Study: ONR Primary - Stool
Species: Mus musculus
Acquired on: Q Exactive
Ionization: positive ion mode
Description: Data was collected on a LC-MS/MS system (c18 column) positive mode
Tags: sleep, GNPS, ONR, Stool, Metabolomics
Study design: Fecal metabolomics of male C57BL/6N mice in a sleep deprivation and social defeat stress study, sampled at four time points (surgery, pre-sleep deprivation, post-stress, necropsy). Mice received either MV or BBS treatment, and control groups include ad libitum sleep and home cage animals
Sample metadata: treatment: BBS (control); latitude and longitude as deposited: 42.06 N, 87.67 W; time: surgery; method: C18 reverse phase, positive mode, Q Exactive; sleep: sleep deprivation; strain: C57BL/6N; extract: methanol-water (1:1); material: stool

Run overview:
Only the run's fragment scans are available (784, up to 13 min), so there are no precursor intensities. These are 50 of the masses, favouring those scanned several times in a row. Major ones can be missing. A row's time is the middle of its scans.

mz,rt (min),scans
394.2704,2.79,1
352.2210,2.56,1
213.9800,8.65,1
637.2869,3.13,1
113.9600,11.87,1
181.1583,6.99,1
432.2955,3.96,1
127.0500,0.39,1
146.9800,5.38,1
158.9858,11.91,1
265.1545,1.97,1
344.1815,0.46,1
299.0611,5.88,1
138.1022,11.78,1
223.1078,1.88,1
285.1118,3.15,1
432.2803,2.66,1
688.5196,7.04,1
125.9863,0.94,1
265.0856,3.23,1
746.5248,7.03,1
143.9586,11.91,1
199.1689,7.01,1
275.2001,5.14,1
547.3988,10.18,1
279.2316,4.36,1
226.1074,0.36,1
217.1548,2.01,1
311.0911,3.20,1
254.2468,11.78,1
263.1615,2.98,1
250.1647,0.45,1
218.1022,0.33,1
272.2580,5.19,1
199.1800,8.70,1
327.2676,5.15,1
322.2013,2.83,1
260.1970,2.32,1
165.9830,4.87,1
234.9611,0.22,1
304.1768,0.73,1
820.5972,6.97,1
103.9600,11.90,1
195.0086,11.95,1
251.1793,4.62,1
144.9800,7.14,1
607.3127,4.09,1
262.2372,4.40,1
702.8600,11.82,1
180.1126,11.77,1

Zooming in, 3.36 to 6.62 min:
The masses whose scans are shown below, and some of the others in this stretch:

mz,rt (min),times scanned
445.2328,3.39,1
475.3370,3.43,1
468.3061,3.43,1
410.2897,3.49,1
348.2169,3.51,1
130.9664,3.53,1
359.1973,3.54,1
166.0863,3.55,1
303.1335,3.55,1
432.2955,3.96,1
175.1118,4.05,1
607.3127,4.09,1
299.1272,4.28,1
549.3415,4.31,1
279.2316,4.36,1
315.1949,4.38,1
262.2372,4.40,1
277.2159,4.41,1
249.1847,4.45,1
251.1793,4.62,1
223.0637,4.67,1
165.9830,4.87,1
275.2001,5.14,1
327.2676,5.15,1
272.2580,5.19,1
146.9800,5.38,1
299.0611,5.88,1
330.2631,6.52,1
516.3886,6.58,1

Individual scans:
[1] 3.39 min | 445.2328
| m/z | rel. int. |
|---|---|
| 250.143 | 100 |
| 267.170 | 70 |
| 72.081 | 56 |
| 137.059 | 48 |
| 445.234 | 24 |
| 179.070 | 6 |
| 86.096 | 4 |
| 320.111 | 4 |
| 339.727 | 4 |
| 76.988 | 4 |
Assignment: Tentatively JBIR-94, COc1cc(CCC(=O)NCCCCNC(=O)CCc2ccc(O)c(OC)c2)ccc1O (C24H32N2O6, [M+H]+). Confidence 0.69. Likely class: Phenols.
Structure candidates for C24H32N2O6 [M+H]+, most likely first:
JBIR-94, COc1cc(CCC(=O)NCCCCNC(=O)CCc2ccc(O)c(OC)c2)ccc1O 0.69
other 0.31
Peaks:
72.081 = C4H10N+
86.096 = C5H12N+
137.059 = C8H9O2+
179.070 = C10H11O3+
250.143 = C14H20NO3+
267.170 = C14H23N2O3+
445.234 = C24H33N2O6+ precursor

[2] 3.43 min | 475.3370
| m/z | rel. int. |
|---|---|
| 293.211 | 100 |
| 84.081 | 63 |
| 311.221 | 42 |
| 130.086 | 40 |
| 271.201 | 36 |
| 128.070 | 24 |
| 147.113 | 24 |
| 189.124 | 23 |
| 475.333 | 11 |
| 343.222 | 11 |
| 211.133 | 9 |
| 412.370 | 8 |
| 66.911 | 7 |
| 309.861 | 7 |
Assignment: Tentative composition C24H47N2O7+. Confidence 0.59.
Peaks:
84.081 = C5H10N+
128.070 = C6H10NO2+
130.086 = C6H12NO2+
147.113 = C6H15N2O2+
189.124 = C8H17N2O3+
211.133 = C12H19O3+
271.201 = C14H27N2O3+
311.221 = C18H31O4+
343.222 = C17H31N2O5+
475.333 = C24H47N2O7+ precursor

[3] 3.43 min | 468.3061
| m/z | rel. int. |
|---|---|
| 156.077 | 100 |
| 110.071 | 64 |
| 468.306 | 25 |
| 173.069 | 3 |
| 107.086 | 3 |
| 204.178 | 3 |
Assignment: Tentative composition C24H42N3O6+. Confidence 0.88. Likely class: Carboxylic acids and derivatives.
Structure candidates for C24H41N3O6 [M+H]+, most likely first:
CCCCCCCCC1OOC(CCCCCCCC(=O)NC(Cc2cnc[nH]2)C(=O)O)O1 (in silico) 0.12
other 0.88
Peaks:
110.071 = C5H8N3+
156.077 = C6H10N3O2+
468.306 = C24H42N3O6+ precursor

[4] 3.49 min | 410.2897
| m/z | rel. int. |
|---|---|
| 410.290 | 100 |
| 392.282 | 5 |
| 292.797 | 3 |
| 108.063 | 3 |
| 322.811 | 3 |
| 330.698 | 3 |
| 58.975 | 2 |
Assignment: Tentative composition C23H40NO5+. This scan alone may not settle the call.

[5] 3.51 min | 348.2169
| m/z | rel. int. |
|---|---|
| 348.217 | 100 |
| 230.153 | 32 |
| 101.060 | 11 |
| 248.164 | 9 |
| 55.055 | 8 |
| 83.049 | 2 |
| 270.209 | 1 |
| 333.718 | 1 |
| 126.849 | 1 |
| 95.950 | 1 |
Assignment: Tentative composition C20H30NO4+. Confidence 0.89.
Structure candidates for C20H30NO4 [M]+, most likely first:
O=C(O)CCCCCCCC=Cc1cccc[n+]1CCCCC(=O)O (in silico) 0.13
O=C(O)CCCCCCCC=Cc1ccc[n+](CCCCC(=O)O)c1 (in silico) 0.04
other 0.83
Peaks:
55.055 = C4H7+
83.049 = C5H7O+
101.060 = C5H9O2+
230.153 = C15H20NO+
248.164 = C15H22NO2+
348.217 = C20H30NO4+ precursor

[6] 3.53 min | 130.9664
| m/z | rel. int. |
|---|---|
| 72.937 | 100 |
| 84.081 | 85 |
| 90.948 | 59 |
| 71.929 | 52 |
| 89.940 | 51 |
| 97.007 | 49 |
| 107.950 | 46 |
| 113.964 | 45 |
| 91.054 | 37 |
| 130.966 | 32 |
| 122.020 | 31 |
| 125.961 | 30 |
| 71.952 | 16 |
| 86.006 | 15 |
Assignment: Likely inorganic or metal-containing ion. Confidence 0.80.

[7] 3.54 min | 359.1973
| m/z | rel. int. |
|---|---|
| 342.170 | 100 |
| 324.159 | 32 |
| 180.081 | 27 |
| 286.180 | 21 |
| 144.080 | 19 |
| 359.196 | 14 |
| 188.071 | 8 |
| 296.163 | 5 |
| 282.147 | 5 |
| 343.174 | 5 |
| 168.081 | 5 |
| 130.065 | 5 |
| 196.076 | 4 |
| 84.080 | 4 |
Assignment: Ion C20H27N2O4+, likely [M+H]+ of C20H26N2O4; structure open. Confidence 0.75.
Structure candidates for C20H26N2O4 [M+H]+, most likely first:
O=C(O)CCCCCCCC1NC(C(=O)O)Cc2c1[nH]c1ccccc21 (in silico) 0.15
other 0.85
Peaks:
130.065 = C9H8N+
144.080 = C10H10N+
168.081 = C12H10N+
180.081 = C13H10N+
188.071 = C11H10NO2+
286.180 = C18H24NO2+ (loss of C2H3NO2)
296.163 = C19H22NO2+ (loss of CH5NO2)
324.159 = C20H22NO3+ (loss of H2O + NH3)
342.170 = C20H24NO4+ (loss of NH3)
359.196 = C20H27N2O4+ precursor

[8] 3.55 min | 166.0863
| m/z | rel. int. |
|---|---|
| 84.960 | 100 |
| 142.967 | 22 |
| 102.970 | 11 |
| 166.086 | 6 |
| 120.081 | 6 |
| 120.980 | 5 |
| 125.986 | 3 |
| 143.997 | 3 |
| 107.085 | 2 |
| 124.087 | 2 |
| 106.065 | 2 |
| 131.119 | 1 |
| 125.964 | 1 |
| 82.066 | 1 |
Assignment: Composition C9H12NO2+; not identified further. Some main peaks are unassigned, so the spectrum may be mixed.

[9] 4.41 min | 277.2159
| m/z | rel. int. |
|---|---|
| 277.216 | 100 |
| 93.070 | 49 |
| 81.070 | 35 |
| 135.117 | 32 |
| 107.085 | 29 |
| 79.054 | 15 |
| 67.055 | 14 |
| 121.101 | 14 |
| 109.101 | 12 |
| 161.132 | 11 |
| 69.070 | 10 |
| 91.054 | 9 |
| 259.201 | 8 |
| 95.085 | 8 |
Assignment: Likely the lipid FA 18:3;O (C18H30O3, [M+H-H2O]+). Confidence 0.70.
Peaks:
67.055 = C5H7+
69.070 = C5H9+
79.054 = C6H7+
81.070 = C6H9+
91.054 = C7H7+
93.070 = C7H9+
95.085 = C7H11+
107.085 = C8H11+
109.101 = C8H13+
121.101 = C9H13+
135.117 = C10H15+
161.132 = C12H17+
277.216 = C18H29O2+ precursor

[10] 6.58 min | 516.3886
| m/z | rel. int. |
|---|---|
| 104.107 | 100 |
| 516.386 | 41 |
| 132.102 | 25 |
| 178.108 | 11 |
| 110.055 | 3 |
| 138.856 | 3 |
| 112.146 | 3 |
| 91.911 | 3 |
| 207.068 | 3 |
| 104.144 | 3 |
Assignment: Tentatively LDGCC 18:1, CCCCCCCCC=CCCCCCCCC(=O)OCC(O)COC(OCC[N+](C)(C)C)C(=O)[O-] or a related isomer (C28H53NO7, [M+H]+). Confidence 0.62.
Peaks:
104.107 = C5H14NO+
132.102 = C6H14NO2+
516.386 = C28H54NO7+ precursor

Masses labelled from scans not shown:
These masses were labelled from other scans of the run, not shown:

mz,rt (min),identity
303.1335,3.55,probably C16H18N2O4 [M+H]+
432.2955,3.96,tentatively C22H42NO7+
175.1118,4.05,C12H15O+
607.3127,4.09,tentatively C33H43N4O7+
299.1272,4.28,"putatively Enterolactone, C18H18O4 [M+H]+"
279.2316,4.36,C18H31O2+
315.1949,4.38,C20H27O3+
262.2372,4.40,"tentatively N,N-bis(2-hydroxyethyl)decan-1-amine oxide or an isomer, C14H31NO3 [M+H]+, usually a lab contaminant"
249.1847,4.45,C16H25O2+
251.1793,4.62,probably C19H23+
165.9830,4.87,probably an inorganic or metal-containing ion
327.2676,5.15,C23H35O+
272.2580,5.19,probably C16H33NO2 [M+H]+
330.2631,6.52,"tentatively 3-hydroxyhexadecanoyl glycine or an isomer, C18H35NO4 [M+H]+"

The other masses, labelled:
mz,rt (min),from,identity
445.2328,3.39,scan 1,"tentatively JBIR-94, C24H32N2O6 [M+H]+"
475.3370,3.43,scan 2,tentatively C24H47N2O7+
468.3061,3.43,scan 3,tentatively C24H42N3O6+
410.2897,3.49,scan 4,tentatively C23H40NO5+
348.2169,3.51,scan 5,tentatively C20H30NO4+
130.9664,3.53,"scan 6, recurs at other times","probably an inorganic or metal-containing ion (perhaps background, or a peak's tail)"
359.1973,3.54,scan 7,probably C20H26N2O4 [M+H]+
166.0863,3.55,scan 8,probably C9H12NO2+ (the spectrum may be mixed)
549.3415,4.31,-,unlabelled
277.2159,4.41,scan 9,"likely FA 18:3;O, C18H30O3 [M+H-H2O]+"
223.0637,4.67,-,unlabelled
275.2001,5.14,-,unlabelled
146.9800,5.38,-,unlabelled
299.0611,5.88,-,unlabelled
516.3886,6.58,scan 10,"tentatively LDGCC 18:1 or an isomer, C28H53NO7 [M+H]+"